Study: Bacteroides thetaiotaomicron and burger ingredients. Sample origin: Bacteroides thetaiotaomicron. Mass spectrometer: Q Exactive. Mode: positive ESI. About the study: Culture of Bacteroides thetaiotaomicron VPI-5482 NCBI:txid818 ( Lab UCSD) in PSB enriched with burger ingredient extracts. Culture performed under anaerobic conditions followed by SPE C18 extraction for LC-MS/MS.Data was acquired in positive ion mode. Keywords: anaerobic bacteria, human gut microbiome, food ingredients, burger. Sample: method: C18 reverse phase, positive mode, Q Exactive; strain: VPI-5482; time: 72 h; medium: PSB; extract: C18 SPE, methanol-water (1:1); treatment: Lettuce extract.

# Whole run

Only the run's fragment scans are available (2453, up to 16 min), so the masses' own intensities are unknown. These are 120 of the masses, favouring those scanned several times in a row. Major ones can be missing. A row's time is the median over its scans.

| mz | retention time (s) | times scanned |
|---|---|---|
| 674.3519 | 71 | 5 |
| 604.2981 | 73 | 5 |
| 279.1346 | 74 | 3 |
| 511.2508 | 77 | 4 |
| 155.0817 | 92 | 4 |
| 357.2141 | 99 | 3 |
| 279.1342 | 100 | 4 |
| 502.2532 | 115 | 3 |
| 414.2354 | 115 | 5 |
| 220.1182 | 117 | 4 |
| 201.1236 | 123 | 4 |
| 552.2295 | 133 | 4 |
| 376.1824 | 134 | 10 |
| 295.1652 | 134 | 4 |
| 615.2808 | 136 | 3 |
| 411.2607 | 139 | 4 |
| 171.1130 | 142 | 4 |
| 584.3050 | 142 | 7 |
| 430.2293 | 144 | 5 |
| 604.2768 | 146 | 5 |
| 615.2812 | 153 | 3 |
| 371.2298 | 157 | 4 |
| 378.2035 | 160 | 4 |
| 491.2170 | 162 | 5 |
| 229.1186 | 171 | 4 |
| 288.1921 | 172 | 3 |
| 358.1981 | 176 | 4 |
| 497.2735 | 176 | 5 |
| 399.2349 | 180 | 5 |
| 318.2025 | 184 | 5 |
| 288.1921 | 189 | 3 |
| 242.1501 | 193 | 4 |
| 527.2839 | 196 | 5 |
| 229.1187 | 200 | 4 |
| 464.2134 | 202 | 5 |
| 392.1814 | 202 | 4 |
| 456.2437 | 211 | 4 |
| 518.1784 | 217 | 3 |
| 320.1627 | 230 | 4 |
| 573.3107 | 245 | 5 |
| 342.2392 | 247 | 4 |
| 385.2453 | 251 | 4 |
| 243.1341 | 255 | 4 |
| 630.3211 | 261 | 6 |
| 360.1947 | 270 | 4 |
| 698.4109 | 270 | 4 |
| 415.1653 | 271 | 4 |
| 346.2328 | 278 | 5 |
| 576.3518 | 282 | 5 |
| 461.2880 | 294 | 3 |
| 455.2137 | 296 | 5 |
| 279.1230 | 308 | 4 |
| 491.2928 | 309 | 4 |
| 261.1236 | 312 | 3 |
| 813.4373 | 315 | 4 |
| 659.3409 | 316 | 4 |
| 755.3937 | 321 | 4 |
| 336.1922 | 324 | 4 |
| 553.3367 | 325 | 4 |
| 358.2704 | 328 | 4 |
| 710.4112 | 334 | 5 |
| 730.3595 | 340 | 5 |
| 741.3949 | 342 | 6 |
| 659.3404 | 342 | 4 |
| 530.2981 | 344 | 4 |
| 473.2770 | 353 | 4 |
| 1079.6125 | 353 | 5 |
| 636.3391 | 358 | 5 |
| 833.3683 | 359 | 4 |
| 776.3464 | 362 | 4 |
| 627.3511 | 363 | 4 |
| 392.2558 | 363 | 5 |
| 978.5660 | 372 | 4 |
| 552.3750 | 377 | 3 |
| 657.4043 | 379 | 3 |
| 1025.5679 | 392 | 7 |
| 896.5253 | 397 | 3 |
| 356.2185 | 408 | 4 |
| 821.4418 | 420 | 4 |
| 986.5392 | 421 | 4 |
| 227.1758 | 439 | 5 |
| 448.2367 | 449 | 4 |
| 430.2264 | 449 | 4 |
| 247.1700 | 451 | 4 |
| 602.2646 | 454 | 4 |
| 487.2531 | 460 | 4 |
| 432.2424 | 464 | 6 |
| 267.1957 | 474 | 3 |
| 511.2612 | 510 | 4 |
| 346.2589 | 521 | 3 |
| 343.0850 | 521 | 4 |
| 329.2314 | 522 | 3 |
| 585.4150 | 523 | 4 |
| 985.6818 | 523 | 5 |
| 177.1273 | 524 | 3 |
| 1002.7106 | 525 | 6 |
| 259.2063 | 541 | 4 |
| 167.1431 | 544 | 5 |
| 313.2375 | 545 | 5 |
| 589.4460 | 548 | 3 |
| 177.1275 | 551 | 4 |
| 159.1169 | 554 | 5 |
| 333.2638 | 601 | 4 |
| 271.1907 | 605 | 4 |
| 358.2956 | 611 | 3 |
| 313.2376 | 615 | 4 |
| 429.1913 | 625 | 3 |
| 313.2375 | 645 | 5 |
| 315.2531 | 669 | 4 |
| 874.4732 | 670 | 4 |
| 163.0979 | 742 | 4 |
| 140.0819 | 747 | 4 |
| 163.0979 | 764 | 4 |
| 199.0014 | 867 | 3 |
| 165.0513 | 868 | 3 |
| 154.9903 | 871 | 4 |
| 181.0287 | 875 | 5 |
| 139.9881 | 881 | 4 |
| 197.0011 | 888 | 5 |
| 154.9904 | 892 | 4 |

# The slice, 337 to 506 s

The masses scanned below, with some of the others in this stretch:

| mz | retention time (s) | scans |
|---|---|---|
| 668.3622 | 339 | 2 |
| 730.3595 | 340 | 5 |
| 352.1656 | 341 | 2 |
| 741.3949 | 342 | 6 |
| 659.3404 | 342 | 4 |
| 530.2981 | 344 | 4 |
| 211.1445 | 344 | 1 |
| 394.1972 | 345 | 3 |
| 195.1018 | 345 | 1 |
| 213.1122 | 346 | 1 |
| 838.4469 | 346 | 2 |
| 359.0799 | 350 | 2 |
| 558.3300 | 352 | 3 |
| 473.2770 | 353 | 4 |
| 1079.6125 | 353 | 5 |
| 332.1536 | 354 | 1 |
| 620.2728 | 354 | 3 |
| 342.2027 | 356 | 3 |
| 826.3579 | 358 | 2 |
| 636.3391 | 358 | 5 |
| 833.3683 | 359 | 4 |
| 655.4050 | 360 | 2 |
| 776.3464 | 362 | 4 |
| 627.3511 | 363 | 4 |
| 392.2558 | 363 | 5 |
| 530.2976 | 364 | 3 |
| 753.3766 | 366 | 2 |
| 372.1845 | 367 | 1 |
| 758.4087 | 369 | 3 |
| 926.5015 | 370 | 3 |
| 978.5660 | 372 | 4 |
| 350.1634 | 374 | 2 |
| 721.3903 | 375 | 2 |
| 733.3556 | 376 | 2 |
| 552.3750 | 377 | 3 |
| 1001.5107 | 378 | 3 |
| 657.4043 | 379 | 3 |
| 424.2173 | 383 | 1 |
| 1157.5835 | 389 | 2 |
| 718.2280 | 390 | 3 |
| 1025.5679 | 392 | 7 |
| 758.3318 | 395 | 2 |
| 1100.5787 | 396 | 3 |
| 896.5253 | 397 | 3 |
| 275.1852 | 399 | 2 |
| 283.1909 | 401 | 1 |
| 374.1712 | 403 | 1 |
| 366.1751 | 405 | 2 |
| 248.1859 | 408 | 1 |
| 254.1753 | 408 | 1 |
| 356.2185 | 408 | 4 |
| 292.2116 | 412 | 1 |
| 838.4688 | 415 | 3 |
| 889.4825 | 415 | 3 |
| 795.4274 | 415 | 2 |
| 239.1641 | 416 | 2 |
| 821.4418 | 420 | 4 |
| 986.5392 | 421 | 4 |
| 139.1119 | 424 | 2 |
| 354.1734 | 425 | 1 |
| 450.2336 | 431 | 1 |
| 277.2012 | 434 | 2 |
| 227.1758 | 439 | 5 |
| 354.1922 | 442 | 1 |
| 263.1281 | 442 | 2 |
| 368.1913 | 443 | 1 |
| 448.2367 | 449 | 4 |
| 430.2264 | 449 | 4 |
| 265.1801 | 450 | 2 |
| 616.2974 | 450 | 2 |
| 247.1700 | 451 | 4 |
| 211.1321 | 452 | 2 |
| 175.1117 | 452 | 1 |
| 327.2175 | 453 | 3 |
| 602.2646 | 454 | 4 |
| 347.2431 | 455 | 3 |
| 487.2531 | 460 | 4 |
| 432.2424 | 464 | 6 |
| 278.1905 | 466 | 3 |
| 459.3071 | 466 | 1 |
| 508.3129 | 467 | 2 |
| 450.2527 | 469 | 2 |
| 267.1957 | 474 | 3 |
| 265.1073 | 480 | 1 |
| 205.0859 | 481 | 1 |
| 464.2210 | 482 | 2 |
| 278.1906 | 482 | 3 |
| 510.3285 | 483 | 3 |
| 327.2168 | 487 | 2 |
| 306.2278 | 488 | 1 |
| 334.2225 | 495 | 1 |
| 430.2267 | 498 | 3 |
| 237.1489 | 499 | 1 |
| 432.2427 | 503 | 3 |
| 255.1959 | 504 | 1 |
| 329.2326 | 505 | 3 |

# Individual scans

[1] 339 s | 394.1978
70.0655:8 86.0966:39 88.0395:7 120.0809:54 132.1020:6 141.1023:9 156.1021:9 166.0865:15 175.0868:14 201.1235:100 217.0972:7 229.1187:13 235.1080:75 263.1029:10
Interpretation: [M+H]+ of C19H27N3O6; a weak lead is Leu-Phe-Asp, CC(C)CC(N)C(=O)NC(Cc1ccccc1)C(=O)NC(CC(=O)O)C(=O)O or something close to it.
Assigned peaks: 70.0655: C4H8N+; 86.0966: C5H12N+; 88.0395: C3H6NO2+; 120.0809: C8H10N+; 132.1020: C6H14NO2+; 141.1023: C7H13N2O+; 156.1021: C8H14NO2+; 166.0865: C9H12NO2+; 175.0868: C10H11N2O+; 201.1235: C9H17N2O3+ (loss of C10H11NO3); 217.0972: C12H13N2O2+ (loss of C7H15NO4); 229.1187: C10H17N2O4+ (loss of C9H11NO2); 235.1080: C12H15N2O3+ (loss of C7H13NO3); 263.1029: C13H15N2O4+ (loss of C6H13NO2)

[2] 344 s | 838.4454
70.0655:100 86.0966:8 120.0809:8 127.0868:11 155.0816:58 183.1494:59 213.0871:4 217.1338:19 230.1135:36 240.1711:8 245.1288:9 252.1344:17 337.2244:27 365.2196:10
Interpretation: [M+H]+ of C41H59N9O10; a weak lead is CCC(C)C(NC(=O)C1CCCN1C(=O)CNC(=O)C1CCCN1C(=O)C(Cc1ccccc1)NC(=O)C1CCCN1)C(=O)N1CCCC1C(=O)NC(CC(N)=O)C(=O)O or something close to it. Class: Peptidomimetics.
Assigned peaks: 70.0655: C4H8N+; 86.0966: C5H12N+; 120.0809: C8H10N+; 127.0868: C6H11N2O+; 155.0816: C7H11N2O2+; 183.1494: C10H19N2O+; 217.1338: C13H17N2O+; 230.1135: C9H16N3O4+; 240.1711: C12H22N3O2+; 245.1288: C14H17N2O2+; 252.1344: C12H18N3O3+; 337.2244: C17H29N4O3+
Chance of each structure for C41H59N9O10 [M+H]+: 42% CCC(C)C(NC(=O)C1CCCN1C(=O)CNC(=O)C1CCCN1C(=O)C(Cc1ccccc1)NC(=O)C1CCCN1)C(=O)N1CCCC1C(=O)NC(CC(N)=O)C(=O)O; 3% CC(C)CC(NC(=O)C1CCCN1C(=O)CNC(=O)C1CCCN1C(=O)C(Cc1ccccc1)NC(=O)C1CCCN1)C(=O)N1CCCC1C(=O)NC(CC(N)=O)C(=O)O (in silico); 55% other

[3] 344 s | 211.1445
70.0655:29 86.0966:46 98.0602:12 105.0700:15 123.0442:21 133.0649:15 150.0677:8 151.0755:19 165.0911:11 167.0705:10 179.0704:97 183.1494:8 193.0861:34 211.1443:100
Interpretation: The ion is C11H19N2O2+.
Assigned peaks: 70.0655: C4H8N+ (loss of C7H11NO2); 86.0966: C5H12N+ (loss of C6H7NO2); 98.0602: C5H8NO+ (loss of C6H11NO); 105.0700: C8H9+ (loss of C3H10N2O2); 123.0442: C7H7O2+ (loss of C4H12N2); 133.0649: C9H9O+; 151.0755: C9H11O2+ (loss of C2H8N2); 165.0911: C10H13O2+ (loss of CH6N2); 183.1494: C10H19N2O+ (loss of CO); 211.1443: C11H19N2O2+ precursor

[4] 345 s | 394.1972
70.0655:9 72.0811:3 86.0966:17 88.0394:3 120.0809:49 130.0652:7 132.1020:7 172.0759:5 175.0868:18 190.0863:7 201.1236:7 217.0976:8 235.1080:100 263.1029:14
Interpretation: C19H28N3O6+; most likely C19H27N3O6 as [M+H]+. No structure assigned. Class: Polypeptides.
Assigned peaks: 70.0655: C4H8N+; 86.0966: C5H12N+; 120.0809: C8H10N+; 130.0652: C9H8N+; 132.1020: C6H14NO2+; 172.0759: C11H10NO+; 175.0868: C10H11N2O+; 190.0863: C11H12NO2+; 201.1236: C9H17N2O3+ (loss of C10H11NO3); 217.0976: C12H13N2O2+ (loss of C7H15NO4); 235.1080: C12H15N2O3+ (loss of C7H13NO3); 263.1029: C13H15N2O4+ (loss of C6H13NO2)

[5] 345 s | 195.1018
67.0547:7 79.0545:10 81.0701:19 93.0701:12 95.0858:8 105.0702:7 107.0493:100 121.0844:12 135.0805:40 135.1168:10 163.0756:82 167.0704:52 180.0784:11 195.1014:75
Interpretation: The ion is C11H15O3+.
Assigned peaks: 67.0547: C5H7+ (loss of C6H8O3); 79.0545: C6H7+ (loss of C5H8O3); 81.0701: C6H9+ (loss of C5H6O3); 93.0701: C7H9+ (loss of C4H6O3); 95.0858: C7H11+ (loss of C4H4O3); 105.0702: C8H9+ (loss of C3H6O3); 107.0493: C7H7O+ (loss of C4H8O2); 135.0805: C9H11O+ (loss of C2H4O2); 163.0756: C10H11O2+ (loss of CH4O); 167.0704: C9H11O3+ (loss of C2H4); 180.0784: C10H12O3+•; 195.1014: C11H15O3+ precursor
Chance of each structure for C11H14O3 [M+H]+: 15% 2,6-Dimethoxy-4-(1-propenyl)phenol, CC=Cc1cc(OC)c(O)c(OC)c1; 85% other

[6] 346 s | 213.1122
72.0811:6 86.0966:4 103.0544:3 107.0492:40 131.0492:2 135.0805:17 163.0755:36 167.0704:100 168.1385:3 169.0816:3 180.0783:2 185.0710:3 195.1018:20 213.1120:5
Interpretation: The ion is C11H17O4+. Class: Phenols.
Assigned peaks: 107.0492: C7H7O+ (loss of C4H10O3); 135.0805: C9H11O+ (loss of C2H6O3); 163.0755: C10H11O2+; 167.0704: C9H11O3+ (loss of C2H6O); 195.1018: C11H15O3+ (loss of H2O); 213.1120: C11H17O4+ precursor

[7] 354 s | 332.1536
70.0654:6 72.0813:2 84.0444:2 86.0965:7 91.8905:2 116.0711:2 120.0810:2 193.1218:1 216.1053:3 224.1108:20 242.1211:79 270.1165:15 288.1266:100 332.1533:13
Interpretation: Ion formula probably C15H26NO5S+. This ion alone may not settle the call.
Assigned peaks: 70.0654: C4H8N+; 86.0965: C5H12N+; 224.1108: C12H18NOS+ (loss of C3H8O4); 242.1211: C12H20NO2S+ (loss of C3H6O3); 270.1165: C13H20NO3S+ (loss of C2H6O2); 288.1266: C13H22NO4S+ (loss of C2H4O); 332.1533: C15H26NO5S+ precursor

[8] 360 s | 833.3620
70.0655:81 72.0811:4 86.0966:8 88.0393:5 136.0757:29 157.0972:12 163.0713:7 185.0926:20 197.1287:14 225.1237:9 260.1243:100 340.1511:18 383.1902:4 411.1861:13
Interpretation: Low-mass fragments fit 157.0972 C7H13N2O2+, 136.0757 C8H10NO+, 88.0393 C3H6NO2+, 86.0966 C5H12N+, 70.0655 C4H8N+. Possible markers: 136.0757 (tyrosine immonium), 70.0655 (proline immonium). No formula scored well. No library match.

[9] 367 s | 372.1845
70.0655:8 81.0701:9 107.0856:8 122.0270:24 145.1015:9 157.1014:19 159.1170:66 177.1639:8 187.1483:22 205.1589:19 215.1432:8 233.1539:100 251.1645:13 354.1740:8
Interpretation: The ion is C18H30NO5S+.
Assigned peaks: 70.0655: C4H8N+; 81.0701: C6H9+; 107.0856: C8H11+; 122.0270: C3H8NO2S+; 145.1015: C11H13+; 157.1014: C12H13+; 159.1170: C12H15+; 177.1639: C13H21+ (loss of C5H9NO5S); 187.1483: C14H19+ (loss of C4H11NO5S); 205.1589: C14H21O+ (loss of C4H9NO4S); 215.1432: C15H19O+; 233.1539: C15H21O2+ (loss of C3H9NO3S); 251.1645: C15H23O3+ (loss of C3H7NO2S); 354.1740: C18H28NO4S+ (loss of H2O)

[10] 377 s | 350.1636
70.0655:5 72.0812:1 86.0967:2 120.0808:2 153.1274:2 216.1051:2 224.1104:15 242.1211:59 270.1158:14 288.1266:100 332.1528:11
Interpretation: C15H28NO6S+; most likely C15H27NO6S as [M+H]+. No structure assigned.
Assigned peaks: 70.0655: C4H8N+; 224.1104: C12H18NOS+; 242.1211: C12H20NO2S+ (loss of C3H8O4); 270.1158: C13H20NO3S+; 288.1266: C13H22NO4S+ (loss of C2H6O2); 332.1528: C15H26NO5S+ (loss of H2O)

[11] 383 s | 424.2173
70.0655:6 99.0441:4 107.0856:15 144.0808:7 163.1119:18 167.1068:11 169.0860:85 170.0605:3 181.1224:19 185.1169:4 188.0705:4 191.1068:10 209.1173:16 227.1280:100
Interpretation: C18H34NO10+; most likely C18H30O10 as [M+NH4]+. No structure assigned.
Assigned peaks: 107.0856: C8H11+; 163.1119: C11H15O+; 167.1068: C10H15O2+; 169.0860: C9H13O3+; 181.1224: C11H17O2+; 185.1169: C10H17O3+; 188.0705: C11H10NO2+; 191.1068: C12H15O2+; 209.1173: C12H17O3+; 227.1280: C12H19O4+ (loss of C6H15NO6)

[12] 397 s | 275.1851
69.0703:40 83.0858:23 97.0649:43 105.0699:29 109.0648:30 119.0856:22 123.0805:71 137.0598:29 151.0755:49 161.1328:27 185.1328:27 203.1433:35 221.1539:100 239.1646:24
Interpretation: C14H27O5+; most likely C14H26O5 as [M+H]+. No structure assigned.
Assigned peaks: 69.0703: C5H9+; 83.0858: C6H11+ (loss of C8H16O5); 97.0649: C6H9O+ (loss of C8H18O4); 105.0699: C8H9+; 109.0648: C7H9O+; 119.0856: C9H11+; 123.0805: C8H11O+; 137.0598: C8H9O2+; 151.0755: C9H11O2+; 161.1328: C12H17+; 185.1328: C14H17+; 203.1433: C14H19O+; 221.1539: C14H21O2+ (loss of 3 H2O); 239.1646: C14H23O3+ (loss of 2 H2O)

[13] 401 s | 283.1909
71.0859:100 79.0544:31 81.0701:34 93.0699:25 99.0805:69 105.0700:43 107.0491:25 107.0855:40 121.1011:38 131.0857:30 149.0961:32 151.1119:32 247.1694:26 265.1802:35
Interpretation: The ion is C16H27O4+.
Assigned peaks: 71.0859: C5H11+; 79.0544: C6H7+; 81.0701: C6H9+; 93.0699: C7H9+ (loss of C9H18O4); 99.0805: C6H11O+ (loss of C10H16O3); 105.0700: C8H9+ (loss of C8H18O4); 107.0491: C7H7O+ (loss of C9H20O3); 107.0855: C8H11+ (loss of C8H16O4); 121.1011: C9H13+ (loss of C7H14O4); 131.0857: C10H11+; 149.0961: C10H13O+ (loss of C6H14O3); 151.1119: C10H15O+ (loss of C6H12O3); 247.1694: C16H23O2+ (loss of 2 H2O); 265.1802: C16H25O3+ (loss of H2O)

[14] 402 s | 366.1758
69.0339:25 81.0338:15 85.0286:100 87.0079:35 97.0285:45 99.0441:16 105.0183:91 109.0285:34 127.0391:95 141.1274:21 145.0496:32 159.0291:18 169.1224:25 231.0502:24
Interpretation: C15H28NO9+; most likely C15H24O9 as [M+NH4]+. No structure assigned.
Assigned peaks: 69.0339: C4H5O+; 81.0338: C5H5O+; 85.0286: C4H5O2+; 87.0079: C3H3O3+; 97.0285: C5H5O2+; 99.0441: C5H7O2+; 105.0183: C3H5O4+; 109.0285: C6H5O2+; 127.0391: C6H7O3+; 141.1274: C9H17O+; 145.0496: C6H9O4+; 159.0291: C6H7O5+; 169.1224: C10H17O2+ (loss of C5H11NO7)
Chance of each structure for C15H24O9 [M+NH4]+: 43% CCC=CCCOC1OC(COC(=O)CC(=O)O)C(O)C(O)C1O; 57% other

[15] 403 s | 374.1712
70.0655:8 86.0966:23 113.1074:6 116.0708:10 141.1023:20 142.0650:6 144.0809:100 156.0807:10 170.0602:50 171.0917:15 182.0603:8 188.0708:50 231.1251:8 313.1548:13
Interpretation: C19H24N3O5+; most likely C19H23N3O5 as [M+H]+. No structure assigned.
Assigned peaks: 70.0655: C4H8N+; 86.0966: C5H12N+; 113.1074: C6H13N2+; 116.0708: C5H10NO2+; 141.1023: C7H13N2O+; 142.0650: C10H8N+; 144.0809: C10H10N+; 156.0807: C11H10N+; 170.0602: C11H8NO+; 171.0917: C11H11N2+; 182.0603: C12H8NO+ (loss of C7H16N2O4); 188.0708: C11H10NO2+ (loss of C8H14N2O3); 313.1548: C18H21N2O3+ (loss of CH3NO2)

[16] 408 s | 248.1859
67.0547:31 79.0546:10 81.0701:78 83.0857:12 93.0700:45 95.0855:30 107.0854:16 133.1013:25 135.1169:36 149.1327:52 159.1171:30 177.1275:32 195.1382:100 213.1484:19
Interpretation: C12H26NO4+; most likely C12H22O4 as [M+NH4]+. No structure assigned.
Assigned peaks: 67.0547: C5H7+; 79.0546: C6H7+; 81.0701: C6H9+; 83.0857: C6H11+ (loss of C6H15NO4); 93.0700: C7H9+; 95.0855: C7H11+; 107.0854: C8H11+; 133.1013: C10H13+; 135.1169: C10H15+; 149.1327: C11H17+; 159.1171: C12H15+; 177.1275: C12H17O+; 195.1382: C12H19O2+ (loss of 2 H2O + NH3); 213.1484: C12H21O3+ (loss of H2O + NH3)

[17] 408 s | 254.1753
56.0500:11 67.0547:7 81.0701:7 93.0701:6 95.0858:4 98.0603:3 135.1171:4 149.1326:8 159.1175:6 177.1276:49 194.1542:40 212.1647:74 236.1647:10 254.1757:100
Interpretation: The ion is C14H24NO3+.
Assigned peaks: 56.0500: C3H6N+ (loss of C11H18O3); 67.0547: C5H7+ (loss of C9H17NO3); 81.0701: C6H9+ (loss of C8H15NO3); 93.0701: C7H9+ (loss of C7H15NO3); 95.0858: C7H11+ (loss of C7H13NO3); 98.0603: C5H8NO+ (loss of C9H16O2); 135.1171: C10H15+ (loss of C4H9NO3); 149.1326: C11H17+ (loss of C3H7NO3); 159.1175: C12H15+; 177.1276: C12H17O+ (loss of C2H7NO2); 194.1542: C12H20NO+ (loss of C2H4O2); 212.1647: C12H22NO2+ (loss of C2H2O); 236.1647: C14H22NO2+ (loss of H2O); 254.1757: C14H24NO3+ precursor

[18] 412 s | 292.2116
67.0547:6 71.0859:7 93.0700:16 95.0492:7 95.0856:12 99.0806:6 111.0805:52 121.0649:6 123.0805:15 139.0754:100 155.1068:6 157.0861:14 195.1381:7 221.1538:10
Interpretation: C14H30NO5+; most likely C14H26O5 as [M+NH4]+. No structure assigned.
Assigned peaks: 67.0547: C5H7+; 71.0859: C5H11+; 93.0700: C7H9+; 95.0492: C6H7O+; 95.0856: C7H11+; 99.0806: C6H11O+ (loss of C8H19NO4); 111.0805: C7H11O+; 121.0649: C8H9O+; 123.0805: C8H11O+; 139.0754: C8H11O2+; 155.1068: C9H15O2+; 157.0861: C8H13O3+; 195.1381: C12H19O2+; 221.1538: C14H21O2+
Chance of each structure for C14H26O5 [M+NH4]+: 15% CCCCCC(O)C1CC(O)C(CCCC(=O)O)O1; 85% other

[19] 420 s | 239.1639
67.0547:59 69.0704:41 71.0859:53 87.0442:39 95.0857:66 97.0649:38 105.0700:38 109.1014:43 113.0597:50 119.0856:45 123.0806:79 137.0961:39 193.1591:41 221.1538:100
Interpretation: Comes out with scan 18, and together they fit one molecule, C14H26O5, as [M+NH4]+ there and [M+H-2H2O]+ here. The ion is then C14H23O3+.
Assigned peaks: 67.0547: C5H7+ (loss of C9H16O3); 69.0704: C5H9+ (loss of C9H14O3); 87.0442: C4H7O2+ (loss of C10H16O); 95.0857: C7H11+ (loss of C7H12O3); 97.0649: C6H9O+ (loss of C8H14O2); 105.0700: C8H9+ (loss of C6H14O3); 109.1014: C8H13+ (loss of C6H10O3); 113.0597: C6H9O2+ (loss of C8H14O); 119.0856: C9H11+ (loss of C5H12O3); 123.0806: C8H11O+ (loss of C6H12O2); 137.0961: C9H13O+ (loss of C5H10O2); 193.1591: C13H21O+ (loss of CH2O2); 221.1538: C14H21O2+ (loss of H2O)

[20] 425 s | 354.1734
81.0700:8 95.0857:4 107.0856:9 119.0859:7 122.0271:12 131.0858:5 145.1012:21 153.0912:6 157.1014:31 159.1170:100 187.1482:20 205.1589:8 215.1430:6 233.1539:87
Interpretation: The ion is C18H28NO4S+.
Assigned peaks: 81.0700: C6H9+; 107.0856: C8H11+; 119.0859: C9H11+; 122.0271: C3H8NO2S+; 131.0858: C10H11+; 145.1012: C11H13+; 153.0912: C9H13O2+; 157.1014: C12H13+ (loss of C6H15NO4S); 159.1170: C12H15+ (loss of C6H13NO4S); 187.1482: C14H19+ (loss of C4H9NO4S); 205.1589: C14H21O+ (loss of C4H7NO3S); 215.1430: C15H19O+ (loss of C3H9NO3S); 233.1539: C15H21O2+ (loss of C3H7NO2S)

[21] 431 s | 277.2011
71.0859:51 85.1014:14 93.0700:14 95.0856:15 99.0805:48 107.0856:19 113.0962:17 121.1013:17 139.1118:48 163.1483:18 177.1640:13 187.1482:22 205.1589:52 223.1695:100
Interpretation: C14H29O5+; most likely C14H28O5 as [M+H]+. No structure assigned.
Assigned peaks: 71.0859: C5H11+; 85.1014: C6H13+ (loss of C8H16O5); 93.0700: C7H9+; 95.0856: C7H11+; 99.0805: C6H11O+ (loss of C8H18O4); 107.0856: C8H11+; 113.0962: C7H13O+ (loss of C7H16O4); 121.1013: C9H13+; 139.1118: C9H15O+; 163.1483: C12H19+; 177.1640: C13H21+; 187.1482: C14H19+; 205.1589: C14H21O+; 223.1695: C14H23O2+ (loss of 3 H2O)

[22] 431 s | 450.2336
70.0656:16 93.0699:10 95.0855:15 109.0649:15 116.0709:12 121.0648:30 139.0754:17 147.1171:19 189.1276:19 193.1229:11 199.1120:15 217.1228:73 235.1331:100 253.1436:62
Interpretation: The ion is C20H36NO10+.
Assigned peaks: 93.0699: C7H9+; 95.0855: C7H11+; 109.0649: C7H9O+; 121.0648: C8H9O+; 139.0754: C8H11O2+; 147.1171: C11H15+; 189.1276: C13H17O+; 193.1229: C12H17O2+; 199.1120: C14H15O+; 217.1228: C14H17O2+; 235.1331: C14H19O3+; 253.1436: C14H21O4+ (loss of C6H15NO6)

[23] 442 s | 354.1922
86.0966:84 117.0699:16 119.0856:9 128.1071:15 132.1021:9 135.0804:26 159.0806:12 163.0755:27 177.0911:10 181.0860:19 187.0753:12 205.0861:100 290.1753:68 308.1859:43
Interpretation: C18H28NO6+; most likely C18H27NO6 as [M+H]+. No structure assigned. Class: Carboxylic acids and derivatives.
Assigned peaks: 86.0966: C5H12N+; 117.0699: C9H9+; 119.0856: C9H11+; 128.1071: C7H14NO+; 132.1021: C6H14NO2+; 135.0804: C9H11O+; 159.0806: C11H11O+ (loss of C7H17NO5); 163.0755: C10H11O2+ (loss of C8H17NO4); 177.0911: C11H13O2+ (loss of C7H15NO4); 181.0860: C10H13O3+ (loss of C8H15NO3); 187.0753: C12H11O2+; 205.0861: C12H13O3+ (loss of C6H15NO3); 290.1753: C17H24NO3+ (loss of CH2O2 + H2O); 308.1859: C17H26NO4+ (loss of CH2O2)
Chance of each structure for C18H27NO6 [M+H]+: 47% CCC(C)C(NC(=O)CC1CCC(=O)C1CC=CCC(=O)O)C(=O)O; 53% other

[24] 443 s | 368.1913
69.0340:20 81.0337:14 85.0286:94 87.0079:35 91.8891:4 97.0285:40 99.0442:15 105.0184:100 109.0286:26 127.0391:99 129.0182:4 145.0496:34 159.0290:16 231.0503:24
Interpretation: C15H30NO9+; most likely C15H26O9 as [M+NH4]+. No structure assigned. Class: Fatty Acyls.
Assigned peaks: 69.0340: C4H5O+; 81.0337: C5H5O+; 85.0286: C4H5O2+; 87.0079: C3H3O3+; 97.0285: C5H5O2+; 99.0442: C5H7O2+; 105.0184: C3H5O4+; 109.0286: C6H5O2+; 127.0391: C6H7O3+; 129.0182: C5H5O4+; 145.0496: C6H9O4+; 159.0290: C6H7O5+
Chance of each structure for C15H26O9 [M+NH4]+: 18% CCCCCCOC1OC(COC(=O)CC(=O)O)C(O)C(O)C1O (in silico); 82% other

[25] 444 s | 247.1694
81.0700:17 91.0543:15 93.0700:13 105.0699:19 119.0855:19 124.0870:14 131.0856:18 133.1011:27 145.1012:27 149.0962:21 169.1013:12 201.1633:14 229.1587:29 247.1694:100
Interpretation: The ion is C16H23O2+.
Assigned peaks: 81.0700: C6H9+ (loss of C10H14O2); 91.0543: C7H7+ (loss of C9H16O2); 93.0700: C7H9+ (loss of C9H14O2); 105.0699: C8H9+ (loss of C8H14O2); 119.0855: C9H11+ (loss of C7H12O2); 131.0856: C10H11+ (loss of C6H12O2); 133.1011: C10H13+ (loss of C6H10O2); 145.1012: C11H13+ (loss of C5H10O2); 149.0962: C10H13O+ (loss of C6H10O); 169.1013: C13H13+; 201.1633: C15H21+ (loss of CH2O2); 229.1587: C16H21O+ (loss of H2O); 247.1694: C16H23O2+ precursor

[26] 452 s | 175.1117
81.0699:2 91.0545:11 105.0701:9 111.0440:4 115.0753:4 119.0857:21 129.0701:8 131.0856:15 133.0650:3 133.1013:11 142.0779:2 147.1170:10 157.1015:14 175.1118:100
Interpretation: The ion is C12H15O+.
Assigned peaks: 81.0699: C6H9+ (loss of C6H6O); 91.0545: C7H7+ (loss of C5H8O); 105.0701: C8H9+ (loss of C4H6O); 119.0857: C9H11+ (loss of C3H4O); 129.0701: C10H9+ (loss of C2H6O); 131.0856: C10H11+ (loss of C2H4O); 133.0650: C9H9O+ (loss of C3H6); 133.1013: C10H13+ (loss of C2H2O); 142.0779: C11H10+•; 147.1170: C11H15+ (loss of CO); 157.1015: C12H13+ (loss of H2O); 175.1118: C12H15O+ precursor

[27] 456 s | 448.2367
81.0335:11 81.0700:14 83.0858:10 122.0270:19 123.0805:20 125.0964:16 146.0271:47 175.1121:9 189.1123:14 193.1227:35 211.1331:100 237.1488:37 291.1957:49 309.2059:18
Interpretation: C21H38NO7S+; most likely C21H37NO7S as [M+H]+. No structure assigned.
Assigned peaks: 81.0335: C5H5O+; 81.0700: C6H9+; 83.0858: C6H11+; 122.0270: C3H8NO2S+; 123.0805: C8H11O+; 125.0964: C8H13O+; 146.0271: C5H8NO2S+; 175.1121: C12H15O+; 189.1123: C9H17O4+; 193.1227: C12H17O2+; 211.1331: C12H19O3+; 237.1488: C14H21O3+; 291.1957: C18H27O3+; 309.2059: C18H29O4+ (loss of C3H9NO3S)

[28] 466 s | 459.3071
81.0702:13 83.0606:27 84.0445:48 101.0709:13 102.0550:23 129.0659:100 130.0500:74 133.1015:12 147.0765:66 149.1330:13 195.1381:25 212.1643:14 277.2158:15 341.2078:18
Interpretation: C23H43N2O7+; most likely C23H42N2O7 as [M+H]+. No structure assigned. Class: Carboxylic acids and derivatives.
Assigned peaks: 81.0702: C6H9+; 83.0606: C4H7N2+; 84.0445: C4H6NO+; 101.0709: C4H9N2O+; 102.0550: C4H8NO2+; 129.0659: C5H9N2O2+; 130.0500: C5H8NO3+; 133.1015: C10H13+; 147.0765: C5H11N2O3+; 149.1330: C11H17+; 195.1381: C12H19O2+; 212.1643: C12H22NO2+; 277.2158: C18H29O2+ (loss of C5H14N2O5); 341.2078: C17H29N2O5+ (loss of C6H14O2)

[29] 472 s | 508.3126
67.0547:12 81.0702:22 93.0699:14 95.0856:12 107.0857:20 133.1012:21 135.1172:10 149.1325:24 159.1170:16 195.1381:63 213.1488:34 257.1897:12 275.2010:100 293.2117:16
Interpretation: C24H46NO10+; most likely C24H42O10 as [M+NH4]+. No structure assigned. Class: Fatty Acyls.
Assigned peaks: 67.0547: C5H7+; 81.0702: C6H9+; 93.0699: C7H9+; 95.0856: C7H11+; 107.0857: C8H11+; 133.1012: C10H13+; 135.1172: C10H15+; 149.1325: C11H17+; 159.1170: C12H15+; 195.1381: C12H19O2+; 213.1488: C12H21O3+; 257.1897: C18H25O+; 275.2010: C18H27O2+

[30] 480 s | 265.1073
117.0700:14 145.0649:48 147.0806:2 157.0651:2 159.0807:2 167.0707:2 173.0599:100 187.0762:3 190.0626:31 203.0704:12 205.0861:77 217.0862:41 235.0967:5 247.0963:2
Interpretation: The ion is C14H17O5+.
Assigned peaks: 117.0700: C9H9+ (loss of C5H8O5); 145.0649: C10H9O+ (loss of C4H8O4); 173.0599: C11H9O2+ (loss of C3H8O3); 190.0626: C11H10O3+•; 203.0704: C12H11O3+ (loss of C2H6O2); 205.0861: C12H13O3+ (loss of C2H4O2); 217.0862: C13H13O3+ (loss of CH4O2); 235.0967: C13H15O4+ (loss of CH2O)

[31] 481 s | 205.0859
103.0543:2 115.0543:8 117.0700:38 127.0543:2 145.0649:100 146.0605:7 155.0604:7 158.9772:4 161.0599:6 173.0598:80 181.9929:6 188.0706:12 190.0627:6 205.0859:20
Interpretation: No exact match. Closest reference: Sinapyl alcohol, COc1cc(C=CCO)cc(OC)c1O ([M+H-H2O]+ 193.0859), shifted by +12.0000 (+C). Ion formula C12H13O3+. The scaffold is a hypothesis.
Assigned peaks: 103.0543: C8H7+ (loss of C4H6O3); 115.0543: C9H7+ (loss of C3H6O3); 117.0700: C9H9+ (loss of C3H4O3); 127.0543: C10H7+ (loss of C2H6O3); 145.0649: C10H9O+ (loss of C2H4O2); 161.0599: C10H9O2+ (loss of C2H4O); 173.0598: C11H9O2+ (loss of CH4O); 205.0859: C12H13O3+ precursor

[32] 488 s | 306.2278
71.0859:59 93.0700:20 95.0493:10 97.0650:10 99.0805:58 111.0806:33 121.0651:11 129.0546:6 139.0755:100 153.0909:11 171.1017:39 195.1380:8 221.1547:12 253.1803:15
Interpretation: C15H32NO5+; most likely C15H28O5 as [M+NH4]+. No structure assigned.
Assigned peaks: 71.0859: C5H11+; 93.0700: C7H9+; 95.0493: C6H7O+; 97.0650: C6H9O+; 99.0805: C6H11O+; 111.0806: C7H11O+; 121.0651: C8H9O+; 129.0546: C6H9O3+; 139.0755: C8H11O2+; 153.0909: C9H13O2+; 195.1380: C12H19O2+; 221.1547: C14H21O2+; 253.1803: C15H25O3+ (loss of 2 H2O + NH3)

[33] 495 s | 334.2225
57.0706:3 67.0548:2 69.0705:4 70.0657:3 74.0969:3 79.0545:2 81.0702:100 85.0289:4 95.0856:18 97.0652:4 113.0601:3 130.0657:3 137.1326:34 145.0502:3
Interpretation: C16H32NO6+; most likely C16H28O6 as [M+NH4]+. No structure assigned.
Assigned peaks: 81.0702: C6H9+; 95.0856: C7H11+; 137.1326: C10H17+ (loss of C6H15NO6)
Chance of each structure for C16H28O6 [M+NH4]+: 9% linalool glucoside, C=CC(C)(CCC=C(C)C)OC1OC(CO)C(O)C(O)C1O; 6% Geranyl beta-D-glucopyranoside, CC(C)=CCCC(C)=CCOC1OC(CO)C(O)C(O)C1O; 85% other

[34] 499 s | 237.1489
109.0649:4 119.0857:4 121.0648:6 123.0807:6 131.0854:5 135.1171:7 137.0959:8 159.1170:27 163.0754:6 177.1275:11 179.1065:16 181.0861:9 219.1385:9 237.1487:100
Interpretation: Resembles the [M+H-2H2O]+ spectrum of Dihydroartemisinin (CC1CCC2C(C)C(O)OC3OC4(C)CCC1C32OO4, m/z 249.1485); the precursor differs by -C. That gives C14H21O3+. Treat the relationship as a lead only.
Assigned peaks: 109.0649: C7H9O+ (loss of C7H12O2); 119.0857: C9H11+ (loss of C5H10O3); 121.0648: C8H9O+ (loss of C6H12O2); 123.0807: C8H11O+ (loss of C6H10O2); 131.0854: C10H11+ (loss of C4H10O3); 135.1171: C10H15+ (loss of C4H6O3); 137.0959: C9H13O+ (loss of C5H8O2); 159.1170: C12H15+ (loss of C2H6O3); 177.1275: C12H17O+ (loss of C2H4O2); 179.1065: C11H15O2+ (loss of C3H6O); 219.1385: C14H19O2+ (loss of H2O); 237.1487: C14H21O3+ precursor

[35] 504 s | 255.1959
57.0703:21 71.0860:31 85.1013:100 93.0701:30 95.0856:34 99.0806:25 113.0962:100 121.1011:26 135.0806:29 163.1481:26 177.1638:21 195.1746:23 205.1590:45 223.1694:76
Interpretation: The ion is C15H27O3+.
Assigned peaks: 57.0703: C4H9+ (loss of C11H18O3); 71.0860: C5H11+ (loss of C10H16O3); 85.1013: C6H13+ (loss of C9H14O3); 93.0701: C7H9+ (loss of C8H18O3); 95.0856: C7H11+ (loss of C8H16O3); 99.0806: C6H11O+ (loss of C9H16O2); 113.0962: C7H13O+ (loss of C8H14O2); 121.1011: C9H13+ (loss of C6H14O3); 135.0806: C9H11O+; 163.1481: C12H19+ (loss of C3H8O3); 177.1638: C13H21+ (loss of C2H6O3); 195.1746: C13H23O+ (loss of C2H4O2); 205.1590: C14H21O+; 223.1694: C14H23O2+ (loss of CH4O)

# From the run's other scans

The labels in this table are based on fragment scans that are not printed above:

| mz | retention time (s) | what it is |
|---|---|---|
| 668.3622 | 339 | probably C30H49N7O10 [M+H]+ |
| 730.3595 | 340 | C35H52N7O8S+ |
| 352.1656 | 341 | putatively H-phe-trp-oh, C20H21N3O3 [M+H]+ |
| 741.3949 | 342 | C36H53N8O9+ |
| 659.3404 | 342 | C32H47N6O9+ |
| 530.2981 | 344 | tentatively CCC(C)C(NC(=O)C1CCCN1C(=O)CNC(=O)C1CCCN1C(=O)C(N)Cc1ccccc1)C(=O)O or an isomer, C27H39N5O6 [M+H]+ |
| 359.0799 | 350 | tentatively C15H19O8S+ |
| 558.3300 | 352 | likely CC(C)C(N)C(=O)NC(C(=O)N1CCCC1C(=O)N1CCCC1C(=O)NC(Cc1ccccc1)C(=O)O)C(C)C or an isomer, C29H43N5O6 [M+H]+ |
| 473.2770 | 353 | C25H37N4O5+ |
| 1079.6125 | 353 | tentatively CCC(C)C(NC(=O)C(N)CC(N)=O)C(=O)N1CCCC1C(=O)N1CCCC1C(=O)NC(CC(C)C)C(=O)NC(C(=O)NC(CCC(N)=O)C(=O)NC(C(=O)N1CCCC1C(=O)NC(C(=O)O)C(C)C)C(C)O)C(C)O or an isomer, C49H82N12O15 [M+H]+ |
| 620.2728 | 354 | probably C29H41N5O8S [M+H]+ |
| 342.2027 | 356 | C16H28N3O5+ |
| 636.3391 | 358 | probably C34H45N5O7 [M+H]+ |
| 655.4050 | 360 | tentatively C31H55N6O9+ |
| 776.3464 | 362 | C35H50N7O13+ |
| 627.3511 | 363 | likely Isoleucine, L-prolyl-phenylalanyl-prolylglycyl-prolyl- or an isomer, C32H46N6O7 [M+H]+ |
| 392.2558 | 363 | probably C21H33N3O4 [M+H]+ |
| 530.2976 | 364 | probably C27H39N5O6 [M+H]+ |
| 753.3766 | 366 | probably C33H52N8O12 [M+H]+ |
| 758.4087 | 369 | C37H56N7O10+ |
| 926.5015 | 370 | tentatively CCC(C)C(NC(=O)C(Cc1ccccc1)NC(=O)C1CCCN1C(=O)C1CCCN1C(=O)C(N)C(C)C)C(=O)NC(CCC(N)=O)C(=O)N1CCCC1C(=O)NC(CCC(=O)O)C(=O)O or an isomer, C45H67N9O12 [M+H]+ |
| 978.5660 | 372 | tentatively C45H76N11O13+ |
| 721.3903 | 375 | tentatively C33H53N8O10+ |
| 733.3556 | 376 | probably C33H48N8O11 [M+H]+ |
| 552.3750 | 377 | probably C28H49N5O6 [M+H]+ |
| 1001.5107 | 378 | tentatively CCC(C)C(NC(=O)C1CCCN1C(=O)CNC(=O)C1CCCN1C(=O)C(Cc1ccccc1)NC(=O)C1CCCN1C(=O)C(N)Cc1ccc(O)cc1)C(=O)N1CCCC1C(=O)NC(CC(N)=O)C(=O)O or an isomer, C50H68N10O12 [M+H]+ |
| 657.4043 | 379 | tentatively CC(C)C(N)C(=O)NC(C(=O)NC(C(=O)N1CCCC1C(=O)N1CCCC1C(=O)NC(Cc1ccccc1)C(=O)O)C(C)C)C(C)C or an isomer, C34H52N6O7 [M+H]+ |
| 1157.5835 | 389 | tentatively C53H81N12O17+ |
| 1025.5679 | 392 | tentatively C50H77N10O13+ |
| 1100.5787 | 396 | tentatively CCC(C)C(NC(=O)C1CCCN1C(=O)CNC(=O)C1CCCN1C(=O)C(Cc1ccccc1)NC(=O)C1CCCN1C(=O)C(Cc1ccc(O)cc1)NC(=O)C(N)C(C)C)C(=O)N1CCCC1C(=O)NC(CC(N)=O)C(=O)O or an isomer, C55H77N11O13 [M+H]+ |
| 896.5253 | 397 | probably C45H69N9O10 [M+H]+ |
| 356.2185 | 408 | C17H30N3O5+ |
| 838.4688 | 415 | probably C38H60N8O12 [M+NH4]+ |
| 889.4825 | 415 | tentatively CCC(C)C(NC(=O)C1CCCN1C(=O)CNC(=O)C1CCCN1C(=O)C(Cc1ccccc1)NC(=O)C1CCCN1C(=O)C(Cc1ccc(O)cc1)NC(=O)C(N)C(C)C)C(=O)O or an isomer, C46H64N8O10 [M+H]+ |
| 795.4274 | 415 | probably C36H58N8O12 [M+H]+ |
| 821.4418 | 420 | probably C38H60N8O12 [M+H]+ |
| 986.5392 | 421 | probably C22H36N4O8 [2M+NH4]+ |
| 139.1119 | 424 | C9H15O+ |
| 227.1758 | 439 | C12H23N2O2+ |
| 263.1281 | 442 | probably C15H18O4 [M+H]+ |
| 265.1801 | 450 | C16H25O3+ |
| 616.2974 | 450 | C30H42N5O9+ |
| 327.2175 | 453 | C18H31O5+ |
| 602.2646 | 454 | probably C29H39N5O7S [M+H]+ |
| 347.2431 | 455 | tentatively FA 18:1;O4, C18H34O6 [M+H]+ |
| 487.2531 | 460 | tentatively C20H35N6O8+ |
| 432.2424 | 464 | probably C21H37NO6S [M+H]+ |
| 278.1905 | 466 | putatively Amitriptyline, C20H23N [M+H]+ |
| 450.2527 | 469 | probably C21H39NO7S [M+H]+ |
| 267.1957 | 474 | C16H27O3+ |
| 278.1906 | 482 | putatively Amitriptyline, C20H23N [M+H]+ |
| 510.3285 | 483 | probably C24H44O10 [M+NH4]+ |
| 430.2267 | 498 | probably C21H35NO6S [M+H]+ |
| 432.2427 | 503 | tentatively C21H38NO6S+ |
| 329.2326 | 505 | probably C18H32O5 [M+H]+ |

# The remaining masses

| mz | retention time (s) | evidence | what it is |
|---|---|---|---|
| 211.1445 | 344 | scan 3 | C11H19N2O2+ |
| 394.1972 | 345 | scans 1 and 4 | tentatively Leu-Phe-Asp or an isomer, C19H27N3O6 [M+H]+ |
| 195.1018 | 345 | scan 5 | C11H15O3+ |
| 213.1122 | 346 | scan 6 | C11H17O4+ |
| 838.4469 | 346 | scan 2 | tentatively CCC(C)C(NC(=O)C1CCCN1C(=O)CNC(=O)C1CCCN1C(=O)C(Cc1ccccc1)NC(=O)C1CCCN1)C(=O)N1CCCC1C(=O)NC(CC(N)=O)C(=O)O or an isomer, C41H59N9O10 [M+H]+ |
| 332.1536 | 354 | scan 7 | tentatively C15H26NO5S+ |
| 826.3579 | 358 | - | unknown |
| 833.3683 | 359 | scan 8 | unknown |
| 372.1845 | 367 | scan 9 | C18H30NO5S+ |
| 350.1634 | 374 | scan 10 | probably C15H27NO6S [M+H]+ |
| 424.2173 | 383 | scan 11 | probably C18H30O10 [M+NH4]+ |
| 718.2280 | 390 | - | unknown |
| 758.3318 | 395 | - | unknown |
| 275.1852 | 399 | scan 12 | probably C14H26O5 [M+H]+ |
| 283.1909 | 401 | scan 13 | C16H27O4+ |
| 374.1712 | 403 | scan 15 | probably C19H23N3O5 [M+H]+ |
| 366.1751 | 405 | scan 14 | probably C15H24O9 [M+NH4]+ |
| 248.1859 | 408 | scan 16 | probably C12H22O4 [M+NH4]+ |
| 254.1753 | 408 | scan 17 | C14H24NO3+ |
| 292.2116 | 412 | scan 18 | probably C14H26O5 [M+NH4]+ |
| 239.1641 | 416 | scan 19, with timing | probably [M+H-2H2O]+ of the molecule that gives 292.2116 (C14H26O5) |
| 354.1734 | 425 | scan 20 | C18H28NO4S+ |
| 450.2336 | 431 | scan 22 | C20H36NO10+ |
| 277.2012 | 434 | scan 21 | probably C14H28O5 [M+H]+ |
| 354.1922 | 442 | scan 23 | probably C18H27NO6 [M+H]+ |
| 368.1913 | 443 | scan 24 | probably C15H26O9 [M+NH4]+ |
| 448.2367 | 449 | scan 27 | probably C21H37NO7S [M+H]+ |
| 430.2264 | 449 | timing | probably [M+H-H2O]+ of the molecule that gives 448.2367 (C21H37NO7S) |
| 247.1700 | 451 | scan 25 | C16H23O2+ |
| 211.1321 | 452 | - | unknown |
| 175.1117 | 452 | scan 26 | C12H15O+ |
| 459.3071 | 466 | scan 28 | probably C23H42N2O7 [M+H]+ |
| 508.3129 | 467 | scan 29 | probably C24H42O10 [M+NH4]+ |
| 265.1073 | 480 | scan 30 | C14H17O5+ |
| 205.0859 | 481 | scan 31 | C12H13O3+ |
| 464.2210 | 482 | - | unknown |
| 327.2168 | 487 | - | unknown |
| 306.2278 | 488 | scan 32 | probably C15H28O5 [M+NH4]+ |
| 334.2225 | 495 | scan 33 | probably C16H28O6 [M+NH4]+ |
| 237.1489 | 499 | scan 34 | C14H21O3+ |
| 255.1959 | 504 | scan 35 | C15H27O3+ |

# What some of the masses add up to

- At 412 s, 2 masses probably come from one molecule, C14H26O5: 292.2116 [M+NH4]+ and 239.1641 [M+H-2H2O]+.
- At 449 s, 2 masses probably come from one molecule, C21H37NO7S: 448.2367 [M+H]+ and 430.2264 [M+H-H2O]+.